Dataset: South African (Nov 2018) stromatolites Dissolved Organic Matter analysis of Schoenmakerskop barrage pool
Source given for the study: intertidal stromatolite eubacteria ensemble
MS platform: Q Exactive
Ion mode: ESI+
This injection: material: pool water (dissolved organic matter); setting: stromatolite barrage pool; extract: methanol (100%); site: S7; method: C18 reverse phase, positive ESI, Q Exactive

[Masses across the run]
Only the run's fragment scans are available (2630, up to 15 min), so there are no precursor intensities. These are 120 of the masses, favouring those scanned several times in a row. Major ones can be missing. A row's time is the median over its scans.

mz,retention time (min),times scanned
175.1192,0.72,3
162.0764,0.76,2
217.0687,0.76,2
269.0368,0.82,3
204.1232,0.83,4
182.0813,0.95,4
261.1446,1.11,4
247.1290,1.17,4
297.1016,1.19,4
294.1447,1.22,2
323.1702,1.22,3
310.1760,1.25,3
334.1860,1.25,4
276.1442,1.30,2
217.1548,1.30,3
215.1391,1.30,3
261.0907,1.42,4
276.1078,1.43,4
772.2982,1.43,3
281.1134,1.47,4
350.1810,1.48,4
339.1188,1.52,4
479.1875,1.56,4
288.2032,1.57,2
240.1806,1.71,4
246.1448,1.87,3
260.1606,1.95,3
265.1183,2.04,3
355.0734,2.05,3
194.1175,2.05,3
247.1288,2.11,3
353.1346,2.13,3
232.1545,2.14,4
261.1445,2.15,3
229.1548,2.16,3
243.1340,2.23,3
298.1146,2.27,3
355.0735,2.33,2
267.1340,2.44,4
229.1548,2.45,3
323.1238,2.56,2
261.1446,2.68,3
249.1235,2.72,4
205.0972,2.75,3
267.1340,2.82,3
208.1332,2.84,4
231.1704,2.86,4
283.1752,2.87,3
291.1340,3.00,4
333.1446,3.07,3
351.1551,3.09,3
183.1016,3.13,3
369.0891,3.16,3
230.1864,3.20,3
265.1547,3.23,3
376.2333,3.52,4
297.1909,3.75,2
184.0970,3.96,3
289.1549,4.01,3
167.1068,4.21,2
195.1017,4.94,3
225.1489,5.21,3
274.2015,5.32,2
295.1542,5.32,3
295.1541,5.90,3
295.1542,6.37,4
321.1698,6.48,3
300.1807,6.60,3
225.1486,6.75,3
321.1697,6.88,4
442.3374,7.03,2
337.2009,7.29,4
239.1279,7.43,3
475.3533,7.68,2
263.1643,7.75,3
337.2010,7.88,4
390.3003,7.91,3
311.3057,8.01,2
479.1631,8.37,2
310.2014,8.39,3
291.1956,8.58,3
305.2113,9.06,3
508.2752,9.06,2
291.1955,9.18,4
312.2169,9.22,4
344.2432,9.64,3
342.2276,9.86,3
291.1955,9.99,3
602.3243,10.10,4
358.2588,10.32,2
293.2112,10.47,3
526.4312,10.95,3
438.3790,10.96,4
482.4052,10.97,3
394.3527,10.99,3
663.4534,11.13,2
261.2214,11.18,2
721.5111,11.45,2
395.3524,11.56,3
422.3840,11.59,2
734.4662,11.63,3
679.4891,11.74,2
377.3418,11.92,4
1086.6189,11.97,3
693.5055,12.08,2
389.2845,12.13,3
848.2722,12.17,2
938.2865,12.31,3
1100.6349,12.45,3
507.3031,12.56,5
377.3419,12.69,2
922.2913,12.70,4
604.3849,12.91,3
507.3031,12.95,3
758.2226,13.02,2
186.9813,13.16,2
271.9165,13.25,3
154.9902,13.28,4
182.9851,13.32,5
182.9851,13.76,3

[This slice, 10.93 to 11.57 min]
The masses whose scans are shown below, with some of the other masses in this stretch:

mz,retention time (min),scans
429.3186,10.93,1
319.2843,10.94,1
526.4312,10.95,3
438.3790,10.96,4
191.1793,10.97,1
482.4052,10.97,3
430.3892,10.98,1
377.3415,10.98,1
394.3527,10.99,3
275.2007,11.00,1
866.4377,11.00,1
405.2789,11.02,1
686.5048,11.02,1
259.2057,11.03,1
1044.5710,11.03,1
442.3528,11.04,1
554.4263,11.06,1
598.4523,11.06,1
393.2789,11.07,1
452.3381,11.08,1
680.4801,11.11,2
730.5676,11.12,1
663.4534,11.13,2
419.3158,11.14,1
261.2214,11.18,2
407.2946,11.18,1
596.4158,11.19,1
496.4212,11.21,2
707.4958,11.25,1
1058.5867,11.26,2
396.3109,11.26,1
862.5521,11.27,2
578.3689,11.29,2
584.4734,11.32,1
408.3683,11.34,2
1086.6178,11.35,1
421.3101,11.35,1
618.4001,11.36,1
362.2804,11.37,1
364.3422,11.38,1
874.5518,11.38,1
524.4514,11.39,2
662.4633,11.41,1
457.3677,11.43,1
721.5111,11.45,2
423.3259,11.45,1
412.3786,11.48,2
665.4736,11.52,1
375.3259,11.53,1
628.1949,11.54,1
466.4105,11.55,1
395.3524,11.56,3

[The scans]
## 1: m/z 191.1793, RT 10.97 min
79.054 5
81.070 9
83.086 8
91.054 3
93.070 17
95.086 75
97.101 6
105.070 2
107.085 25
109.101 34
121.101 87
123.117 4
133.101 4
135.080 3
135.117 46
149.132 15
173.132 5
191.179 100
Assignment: Ion formula C14H23+; adduct and structure open. (p = 1.00).
Assigned peaks: 79.054 C6H7+; 81.070 C6H9+; 83.086 C6H11+; 93.070 C7H9+ loss of C7H14; 95.086 C7H11+ loss of C7H12; 97.101 C7H13+ loss of C7H10; 107.085 C8H11+ loss of C6H12; 109.101 C8H13+ loss of C6H10; 123.117 C9H15+ loss of C5H8; 135.117 C10H15+ loss of C4H8; 149.132 C11H17+ loss of C3H6; 191.179 C14H23+ precursor

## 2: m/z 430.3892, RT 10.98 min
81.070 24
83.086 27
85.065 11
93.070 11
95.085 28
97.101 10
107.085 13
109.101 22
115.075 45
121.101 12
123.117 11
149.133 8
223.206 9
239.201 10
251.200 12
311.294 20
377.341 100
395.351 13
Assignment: Ion C25H52NO4+, likely [M+NH4]+ of C25H48O4; structure open. (p = 0.96).
Assigned peaks: 81.070 C6H9+; 83.086 C6H11+; 85.065 C5H9O+; 93.070 C7H9+; 95.085 C7H11+; 97.101 C7H13+; 107.085 C8H11+; 109.101 C8H13+; 115.075 C6H11O2+; 123.117 C9H15+; 149.133 C11H17+; 223.206 C15H27O+; 311.294 C20H39O2+; 377.341 C25H45O2+ loss of 2 H2O + NH3; 395.351 C25H47O3+ loss of H2O + NH3

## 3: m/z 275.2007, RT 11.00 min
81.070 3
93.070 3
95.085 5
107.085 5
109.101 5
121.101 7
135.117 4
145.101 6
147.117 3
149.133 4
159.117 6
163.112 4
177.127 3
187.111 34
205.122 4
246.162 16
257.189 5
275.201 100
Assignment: Ion formula C18H27O2+; adduct and structure open. This scan alone may not settle the call. (p = 0.98).
Assigned peaks: 81.070 C6H9+; 93.070 C7H9+; 95.085 C7H11+; 107.085 C8H11+; 109.101 C8H13+; 135.117 C10H15+; 147.117 C11H15+; 149.133 C11H17+; 159.117 C12H15+; 163.112 C11H15O+; 177.127 C12H17O+ loss of C6H10O; 187.111 C13H15O+ loss of C5H12O; 205.122 C13H17O2+ loss of C5H10; 246.162 C16H22O2+•; 257.189 C18H25O+ loss of H2O; 275.201 C18H27O2+ precursor

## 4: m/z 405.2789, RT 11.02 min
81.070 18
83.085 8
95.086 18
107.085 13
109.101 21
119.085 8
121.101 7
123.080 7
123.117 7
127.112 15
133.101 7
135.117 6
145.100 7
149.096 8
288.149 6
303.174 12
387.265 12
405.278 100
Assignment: Tentative composition C28H37O2+. (p = 0.51).
Assigned peaks: 81.070 C6H9+; 83.085 C6H11+; 95.086 C7H11+; 107.085 C8H11+; 109.101 C8H13+; 119.085 C9H11+; 123.117 C9H15+; 127.112 C8H15O+; 135.117 C10H15+; 149.096 C10H13O+; 303.174 C22H23O+; 405.278 C28H37O2+ precursor

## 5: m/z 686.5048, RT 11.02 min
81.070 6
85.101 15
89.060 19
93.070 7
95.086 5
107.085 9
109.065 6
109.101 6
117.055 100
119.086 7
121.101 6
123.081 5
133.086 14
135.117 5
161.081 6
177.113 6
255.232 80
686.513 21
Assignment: Ion C34H72NO12+, likely [M+NH4]+ of C34H68O12; structure open. (p = 0.95).
Structure candidates for C34H68O12 [M+NH4]+, most likely first: 45% CCCCCCCCCCCCCC(=O)OCCOCCOCCOCCOCCOCCOCCOCCOCCOCCO; 55% not listed
Assigned peaks: 81.070 C6H9+; 85.101 C6H13+; 89.060 C4H9O2+; 93.070 C7H9+; 95.086 C7H11+; 107.085 C8H11+; 109.065 C7H9O+; 109.101 C8H13+; 117.055 C5H9O3+; 119.086 C9H11+; 135.117 C10H15+; 161.081 C7H13O4+; 177.113 C8H17O4+; 255.232 C16H31O2+

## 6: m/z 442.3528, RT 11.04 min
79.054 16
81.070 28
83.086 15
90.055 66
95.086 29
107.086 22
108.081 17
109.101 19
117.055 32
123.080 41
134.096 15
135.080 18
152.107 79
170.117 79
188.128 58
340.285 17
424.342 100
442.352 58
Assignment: Ion formula C25H48NO5+; adduct and structure open. (p = 0.93).
Assigned peaks: 79.054 C6H7+; 81.070 C6H9+; 83.086 C6H11+; 90.055 C3H8NO2+; 95.086 C7H11+; 107.086 C8H11+; 108.081 C7H10N+; 109.101 C8H13+; 117.055 C5H9O3+; 134.096 C9H12N+; 135.080 C9H11O+; 152.107 C9H14NO+; 170.117 C9H16NO2+; 188.128 C9H18NO3+; 340.285 C20H38NO3+; 424.342 C25H46NO4+ loss of H2O; 442.352 C25H48NO5+ precursor

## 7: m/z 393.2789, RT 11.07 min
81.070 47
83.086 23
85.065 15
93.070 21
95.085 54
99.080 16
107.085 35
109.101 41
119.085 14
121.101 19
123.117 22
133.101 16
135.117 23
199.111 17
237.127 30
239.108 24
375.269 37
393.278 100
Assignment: Tentative composition C27H37O2+. (p = 0.77).
Assigned peaks: 81.070 C6H9+; 83.086 C6H11+; 85.065 C5H9O+; 93.070 C7H9+; 95.085 C7H11+; 99.080 C6H11O+; 107.085 C8H11+; 109.101 C8H13+; 119.085 C9H11+; 123.117 C9H15+; 135.117 C10H15+; 199.111 C14H15O+; 237.127 C17H17O+; 375.269 C27H35O+ loss of H2O; 393.278 C27H37O2+ precursor

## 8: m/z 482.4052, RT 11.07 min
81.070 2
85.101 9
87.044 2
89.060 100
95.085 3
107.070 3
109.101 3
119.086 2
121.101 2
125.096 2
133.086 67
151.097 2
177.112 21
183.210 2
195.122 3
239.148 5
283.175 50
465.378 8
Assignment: Ion C25H56NO7+, likely [M+NH4]+ of C25H52O7; structure open. (p = 0.91). Class: Organooxygen compounds.
Structure candidates for C25H52O7 [M+NH4]+, most likely first: 28% CCCCCCCCCCCCCOCCOCCOCCOCCOCCOCCO; 6% CCCCCCCCCCCC(C)OCCOCCOCCOCCOCCOCCO (in silico); 66% not listed
Assigned peaks: 85.101 C6H13+; 239.148 C10H23O6+; 283.175 C12H27O7+; 465.378 C25H53O7+ loss of NH3

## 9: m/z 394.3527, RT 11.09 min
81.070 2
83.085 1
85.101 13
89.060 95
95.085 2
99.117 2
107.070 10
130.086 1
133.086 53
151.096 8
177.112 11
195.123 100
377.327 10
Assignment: Ion C21H48NO5+, likely [M+NH4]+ of C21H44O5; structure open. (p = 0.97). Class: Organooxygen compounds.
Structure candidates for C21H44O5 [M+NH4]+, most likely first: 13% 2-[2-[2-(2-tridecoxyethoxy)ethoxy]ethoxy]ethanol, CCCCCCCCCCCCCOCCOCCOCCOCCO; 6% 2-[2-[2-(2-tridecan-7-yloxyethoxy)ethoxy]ethoxy]ethanol, CCCCCCC(CCCCCC)OCCOCCOCCOCCO; 4% CCCCCCCCCCCC(C)OCCOCCOCCOCCO (in silico); 77% not listed
Assigned peaks: 85.101 C6H13+; 107.070 C4H11O3+; 151.096 C6H15O4+; 195.123 C8H19O5+; 377.327 C21H45O5+ loss of NH3

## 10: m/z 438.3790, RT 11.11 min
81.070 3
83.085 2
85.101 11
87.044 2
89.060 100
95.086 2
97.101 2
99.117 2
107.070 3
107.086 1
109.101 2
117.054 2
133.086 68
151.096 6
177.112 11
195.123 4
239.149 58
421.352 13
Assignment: Ion C23H52NO6+, likely [M+NH4]+ of C23H48O6; structure open. (p = 0.98). Class: Organooxygen compounds.
Assigned peaks: 85.101 C6H13+; 151.096 C6H15O4+; 239.149 C10H23O6+; 421.352 C23H49O6+ loss of NH3

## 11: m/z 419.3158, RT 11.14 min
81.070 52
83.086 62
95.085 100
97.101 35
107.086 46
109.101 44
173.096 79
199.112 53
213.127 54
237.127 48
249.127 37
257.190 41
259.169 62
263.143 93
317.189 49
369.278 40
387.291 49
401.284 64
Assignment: Ion formula C26H43O4+; adduct and structure open. (p = 0.97).
Assigned peaks: 81.070 C6H9+; 83.086 C6H11+; 95.085 C7H11+; 97.101 C7H13+; 107.086 C8H11+; 109.101 C8H13+; 173.096 C12H13O+; 199.112 C14H15O+; 213.127 C15H17O+; 257.190 C18H25O+; 259.169 C17H23O2+; 369.278 C25H37O2+

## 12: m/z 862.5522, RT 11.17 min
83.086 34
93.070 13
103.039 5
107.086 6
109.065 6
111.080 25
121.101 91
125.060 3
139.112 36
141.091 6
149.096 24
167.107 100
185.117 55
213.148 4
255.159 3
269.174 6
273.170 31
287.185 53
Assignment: Ion formula C44H80NO15+; adduct and structure open. (p = 0.93).
Assigned peaks: 83.086 C6H11+; 93.070 C7H9+; 103.039 C4H7O3+; 107.086 C8H11+; 109.065 C7H9O+; 111.080 C7H11O+; 139.112 C9H15O+; 141.091 C8H13O2+; 149.096 C10H13O+; 167.107 C10H15O2+; 185.117 C10H17O3+; 213.148 C12H21O3+; 269.174 C15H25O4+; 273.170 C14H25O5+; 287.185 C15H27O5+

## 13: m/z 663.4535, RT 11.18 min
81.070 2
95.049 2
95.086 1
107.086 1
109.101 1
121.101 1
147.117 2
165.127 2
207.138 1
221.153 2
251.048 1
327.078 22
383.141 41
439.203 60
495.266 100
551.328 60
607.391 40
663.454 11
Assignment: Level 2: Tris(2,4-di-tert-butylphenyl)phosphate | C42H63O4P | [M+H]+ | CC(C)(C)c1ccc(OP(=O)(Oc2ccc(C(C)(C)C)cc2C(C)(C)C)Oc2ccc(C(C)(C)C)cc2C(C)(C)C)c(C(C)(C)C)c1. (Organic acids and derivatives > Organic phosphoric acids and derivatives).
Assigned peaks: 383.141 C22H24O4P+; 439.203 C26H32O4P+; 495.266 C30H40O4P+; 551.328 C34H48O4P+; 607.391 C38H56O4P+ loss of C4H8; 663.454 C42H64O4P+ precursor

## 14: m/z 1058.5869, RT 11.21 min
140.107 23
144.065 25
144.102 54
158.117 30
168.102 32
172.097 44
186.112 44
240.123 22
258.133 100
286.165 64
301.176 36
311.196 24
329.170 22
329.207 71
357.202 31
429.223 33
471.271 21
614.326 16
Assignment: Ion C49H84N7O18+, likely [M+NH4]+ of C49H80N6O18; structure open. (p = 0.97). Class: Peptidomimetics.
Assigned peaks: 140.107 C8H14NO+; 144.065 C6H10NO3+; 144.102 C7H14NO2+; 158.117 C8H16NO2+; 168.102 C9H14NO2+; 172.097 C8H14NO3+; 186.112 C9H16NO3+; 240.123 C12H18NO4+; 258.133 C12H20NO5+; 286.165 C14H24NO5+; 301.176 C14H25N2O5+; 311.196 C16H27N2O4+; 329.170 C15H25N2O6+; 429.223 C20H33N2O8+

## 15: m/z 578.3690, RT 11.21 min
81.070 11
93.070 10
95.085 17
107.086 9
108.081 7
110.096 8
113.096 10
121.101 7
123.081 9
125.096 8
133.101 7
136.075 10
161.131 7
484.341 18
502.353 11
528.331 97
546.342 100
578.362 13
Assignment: Ion formula C32H52NO8+; adduct and structure open. (p = 0.98).
Assigned peaks: 81.070 C6H9+; 93.070 C7H9+; 95.085 C7H11+; 107.086 C8H11+; 108.081 C7H10N+; 110.096 C7H12N+; 113.096 C7H13O+; 125.096 C8H13O+; 136.075 C8H10NO+; 161.131 C12H17+; 484.341 C30H46NO4+ loss of C2H6O4; 502.353 C30H48NO5+ loss of C2H4O3; 528.331 C31H46NO6+; 546.342 C31H48NO7+ loss of CH4O

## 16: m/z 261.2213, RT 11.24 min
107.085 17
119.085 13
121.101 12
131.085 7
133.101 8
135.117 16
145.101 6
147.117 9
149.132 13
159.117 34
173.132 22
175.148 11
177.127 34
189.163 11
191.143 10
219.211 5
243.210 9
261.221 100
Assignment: Ion formula C18H29O+; adduct and structure open. (p = 1.00).
Assigned peaks: 107.085 C8H11+; 119.085 C9H11+; 131.085 C10H11+; 135.117 C10H15+; 147.117 C11H15+; 149.132 C11H17+; 159.117 C12H15+; 173.132 C13H17+ loss of C5H12O; 175.148 C13H19+ loss of C5H10O; 177.127 C12H17O+ loss of C6H12; 189.163 C14H21+ loss of C4H8O; 191.143 C13H19O+ loss of C5H10; 219.211 C16H27+ loss of C2H2O; 243.210 C18H27+ loss of H2O; 261.221 C18H29O+ precursor

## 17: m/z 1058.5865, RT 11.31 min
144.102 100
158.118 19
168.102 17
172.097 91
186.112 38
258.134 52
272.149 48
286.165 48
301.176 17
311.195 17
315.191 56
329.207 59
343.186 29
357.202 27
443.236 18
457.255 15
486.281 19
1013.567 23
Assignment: Ion C49H84N7O18+, likely [M+NH4]+ of C49H80N6O18; structure open. (p = 0.97). Class: Peptidomimetics.
Assigned peaks: 144.102 C7H14NO2+; 158.118 C8H16NO2+; 168.102 C9H14NO2+; 172.097 C8H14NO3+; 186.112 C9H16NO3+; 258.134 C12H20NO5+; 272.149 C13H22NO5+; 286.165 C14H24NO5+; 315.191 C15H27N2O5+; 329.207 C16H29N2O5+; 357.202 C17H29N2O6+; 443.236 C33H31O+; 486.281 C23H40N3O8+; 1013.567 C48H81N6O17+ loss of CH3NO

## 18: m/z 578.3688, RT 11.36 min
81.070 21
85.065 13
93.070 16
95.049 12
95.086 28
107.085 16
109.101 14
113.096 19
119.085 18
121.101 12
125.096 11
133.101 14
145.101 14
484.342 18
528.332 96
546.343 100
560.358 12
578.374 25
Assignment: Ion formula C32H52NO8+; adduct and structure open. (p = 0.98).
Assigned peaks: 81.070 C6H9+; 85.065 C5H9O+; 93.070 C7H9+; 95.049 C6H7O+; 95.086 C7H11+; 107.085 C8H11+; 109.101 C8H13+; 113.096 C7H13O+; 119.085 C9H11+; 125.096 C8H13O+; 484.342 C30H46NO4+ loss of C2H6O4; 528.332 C31H46NO6+; 546.343 C31H48NO7+ loss of CH4O; 560.358 C32H50NO7+ loss of H2O; 578.374 C32H52NO8+ precursor

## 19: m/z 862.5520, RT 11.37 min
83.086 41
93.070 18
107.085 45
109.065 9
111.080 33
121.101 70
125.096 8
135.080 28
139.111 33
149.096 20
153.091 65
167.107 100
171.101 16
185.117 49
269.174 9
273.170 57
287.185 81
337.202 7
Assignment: Ion formula C44H80NO15+; adduct and structure open. (p = 0.93).
Assigned peaks: 83.086 C6H11+; 93.070 C7H9+; 107.085 C8H11+; 109.065 C7H9O+; 111.080 C7H11O+; 125.096 C8H13O+; 135.080 C9H11O+; 139.111 C9H15O+; 149.096 C10H13O+; 153.091 C9H13O2+; 167.107 C10H15O2+; 171.101 C9H15O3+; 185.117 C10H17O3+; 269.174 C15H25O4+; 273.170 C14H25O5+; 287.185 C15H27O5+; 337.202 C19H29O5+

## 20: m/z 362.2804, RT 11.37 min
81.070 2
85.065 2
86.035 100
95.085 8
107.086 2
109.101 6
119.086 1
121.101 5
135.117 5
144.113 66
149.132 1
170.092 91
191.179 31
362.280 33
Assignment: Ion C21H36N3O2+, likely [M+H]+ of C21H35N3O2; structure open. (p = 0.80).
Assigned peaks: 95.085 C7H11+; 109.101 C8H13+; 135.117 C10H15+; 144.113 C6H14N3O+; 170.092 C7H12N3O2+; 191.179 C14H23+; 362.280 C21H36N3O2+ precursor

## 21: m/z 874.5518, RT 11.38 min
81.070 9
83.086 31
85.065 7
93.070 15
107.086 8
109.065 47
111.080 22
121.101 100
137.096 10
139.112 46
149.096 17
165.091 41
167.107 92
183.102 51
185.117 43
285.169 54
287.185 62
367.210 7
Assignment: Ion C45H80NO15+, likely [M+NH4]+ of C45H76O15; structure open. (p = 0.95).
Assigned peaks: 81.070 C6H9+; 83.086 C6H11+; 85.065 C5H9O+; 93.070 C7H9+; 107.086 C8H11+; 109.065 C7H9O+; 111.080 C7H11O+; 137.096 C9H13O+; 139.112 C9H15O+; 149.096 C10H13O+; 165.091 C10H13O2+; 167.107 C10H15O2+; 183.102 C10H15O3+; 185.117 C10H17O3+; 285.169 C15H25O5+; 287.185 C15H27O5+; 367.210 C20H31O6+

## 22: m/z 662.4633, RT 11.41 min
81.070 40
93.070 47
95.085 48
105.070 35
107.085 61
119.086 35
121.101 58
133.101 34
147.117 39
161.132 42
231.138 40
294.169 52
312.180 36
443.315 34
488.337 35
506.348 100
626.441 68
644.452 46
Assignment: Ion formula C38H64NO8+; adduct and structure open. (p = 0.99).
Assigned peaks: 81.070 C6H9+; 93.070 C7H9+; 95.085 C7H11+; 105.070 C8H9+; 107.085 C8H11+; 119.086 C9H11+; 147.117 C11H15+; 161.132 C12H17+; 231.138 C15H19O2+; 294.169 C16H24NO4+; 312.180 C16H26NO5+; 443.315 C28H43O4+; 488.337 C29H46NO5+; 506.348 C29H48NO6+; 626.441 C38H60NO6+ loss of 2 H2O; 644.452 C38H62NO7+ loss of H2O

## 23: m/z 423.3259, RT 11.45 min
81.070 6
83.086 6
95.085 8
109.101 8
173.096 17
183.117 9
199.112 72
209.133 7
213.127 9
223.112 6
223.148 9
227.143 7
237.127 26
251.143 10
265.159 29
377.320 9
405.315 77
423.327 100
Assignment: Ion formula C29H43O2+; adduct and structure open. (p = 1.00).
Assigned peaks: 81.070 C6H9+; 83.086 C6H11+; 95.085 C7H11+; 109.101 C8H13+; 173.096 C12H13O+; 183.117 C14H15+; 199.112 C14H15O+; 209.133 C16H17+; 213.127 C15H17O+; 223.112 C16H15O+; 223.148 C17H19+; 227.143 C16H19O+; 237.127 C17H17O+; 251.143 C18H19O+; 265.159 C19H21O+; 377.320 C28H41+ loss of CH2O2; 405.315 C29H41O+ loss of H2O; 423.327 C29H43O2+ precursor

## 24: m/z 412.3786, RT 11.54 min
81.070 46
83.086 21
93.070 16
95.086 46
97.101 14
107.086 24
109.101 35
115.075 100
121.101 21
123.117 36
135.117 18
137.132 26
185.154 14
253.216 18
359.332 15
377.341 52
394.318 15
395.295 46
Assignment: Ion C25H50NO3+, likely [M+NH4]+ of C25H46O3; structure open. (p = 0.93).
Assigned peaks: 81.070 C6H9+; 83.086 C6H11+; 93.070 C7H9+; 95.086 C7H11+; 97.101 C7H13+; 107.086 C8H11+; 109.101 C8H13+; 115.075 C6H11O2+; 123.117 C9H15+; 135.117 C10H15+; 137.132 C10H17+; 185.154 C11H21O2+; 253.216 C16H29O2+; 359.332 C25H43O+ loss of 2 H2O + NH3; 377.341 C25H45O2+ loss of H2O + NH3

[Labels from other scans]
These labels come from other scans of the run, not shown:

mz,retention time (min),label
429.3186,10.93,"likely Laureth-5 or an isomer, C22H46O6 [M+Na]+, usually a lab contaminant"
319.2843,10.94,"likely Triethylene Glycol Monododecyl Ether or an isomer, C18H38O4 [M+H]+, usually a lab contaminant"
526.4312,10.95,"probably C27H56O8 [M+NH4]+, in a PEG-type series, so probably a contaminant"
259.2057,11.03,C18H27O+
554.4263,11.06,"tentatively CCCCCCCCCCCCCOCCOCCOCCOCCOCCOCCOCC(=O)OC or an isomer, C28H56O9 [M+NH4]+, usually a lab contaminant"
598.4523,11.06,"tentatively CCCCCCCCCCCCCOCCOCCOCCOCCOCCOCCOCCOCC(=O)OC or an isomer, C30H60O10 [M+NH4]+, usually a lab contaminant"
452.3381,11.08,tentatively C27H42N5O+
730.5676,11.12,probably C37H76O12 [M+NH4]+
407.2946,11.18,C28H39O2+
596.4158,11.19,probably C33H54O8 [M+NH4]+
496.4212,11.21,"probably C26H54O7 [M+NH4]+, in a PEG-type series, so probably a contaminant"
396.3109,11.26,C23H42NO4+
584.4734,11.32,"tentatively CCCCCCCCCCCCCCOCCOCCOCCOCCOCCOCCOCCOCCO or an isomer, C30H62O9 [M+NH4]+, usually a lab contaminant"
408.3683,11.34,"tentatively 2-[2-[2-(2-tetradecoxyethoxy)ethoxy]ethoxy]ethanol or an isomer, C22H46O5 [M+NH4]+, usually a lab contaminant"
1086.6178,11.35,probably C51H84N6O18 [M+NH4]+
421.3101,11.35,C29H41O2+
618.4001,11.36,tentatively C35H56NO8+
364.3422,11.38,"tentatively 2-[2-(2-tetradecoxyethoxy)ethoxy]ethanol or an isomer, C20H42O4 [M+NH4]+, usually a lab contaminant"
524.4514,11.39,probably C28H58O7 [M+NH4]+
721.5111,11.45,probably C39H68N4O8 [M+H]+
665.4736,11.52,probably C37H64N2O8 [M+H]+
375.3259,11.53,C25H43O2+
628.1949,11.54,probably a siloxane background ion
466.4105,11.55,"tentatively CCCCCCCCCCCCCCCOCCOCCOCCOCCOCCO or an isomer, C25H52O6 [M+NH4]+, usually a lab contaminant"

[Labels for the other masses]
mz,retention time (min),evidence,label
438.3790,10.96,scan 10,"probably C23H48O6 [M+NH4]+, in a PEG-type series, so probably a contaminant"
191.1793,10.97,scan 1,C14H23+
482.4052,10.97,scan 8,"probably C25H52O7 [M+NH4]+, in a PEG-type series, so probably a contaminant"
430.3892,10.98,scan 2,probably C25H48O4 [M+NH4]+
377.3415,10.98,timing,probably [M+H-2H2O]+ of the molecule that gives 430.3892 (C25H48O4)
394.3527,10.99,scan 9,"probably C21H44O5 [M+NH4]+, in a PEG-type series, so probably a contaminant"
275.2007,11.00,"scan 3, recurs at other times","probably C18H27O2+ (perhaps background, or a peak's tail)"
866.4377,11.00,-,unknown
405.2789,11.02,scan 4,tentatively C28H37O2+
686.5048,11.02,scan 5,"probably C34H68O12 [M+NH4]+, in a PEG-type series, so probably a contaminant"
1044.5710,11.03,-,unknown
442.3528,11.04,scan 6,C25H48NO5+
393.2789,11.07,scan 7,tentatively C27H37O2+
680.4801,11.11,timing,"probably [M+NH4]+ of the molecule that gives 663.4534 (putatively Tris(2,4-di-tert-butylphenyl)phosphate), usually a lab contaminant"
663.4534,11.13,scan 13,"putatively Tris(2,4-di-tert-butylphenyl)phosphate, C42H63O4P [M+H]+, usually a lab contaminant"
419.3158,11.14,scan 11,C26H43O4+
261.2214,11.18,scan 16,C18H29O+
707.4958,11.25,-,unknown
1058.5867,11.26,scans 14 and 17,probably C49H80N6O18 [M+NH4]+
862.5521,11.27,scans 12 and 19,C44H80NO15+
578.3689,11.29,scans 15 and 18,C32H52NO8+
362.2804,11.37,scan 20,probably C21H35N3O2 [M+H]+
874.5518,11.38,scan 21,probably C45H76O15 [M+NH4]+
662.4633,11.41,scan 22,C38H64NO8+
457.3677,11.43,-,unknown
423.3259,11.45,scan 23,C29H43O2+
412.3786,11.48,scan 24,probably C25H46O3 [M+NH4]+
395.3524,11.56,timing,probably [M+H]+ of the molecule that gives 412.3786 (C25H46O3)

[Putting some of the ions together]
- At 10.98 min, 2 masses probably come from one molecule, C25H48O4: 430.3892 [M+NH4]+ and 377.3415 [M+H-2H2O]+.
- At 11.13 min, 2 masses probably come from one molecule, putatively Tris(2,4-di-tert-butylphenyl)phosphate (C42H63O4P), usually a lab contaminant: 663.4534 [M+H]+ and 680.4801 [M+NH4]+.
- At 11.48 min, 2 masses probably come from one molecule, C25H46O3: 412.3786 [M+NH4]+ and 395.3524 [M+H]+.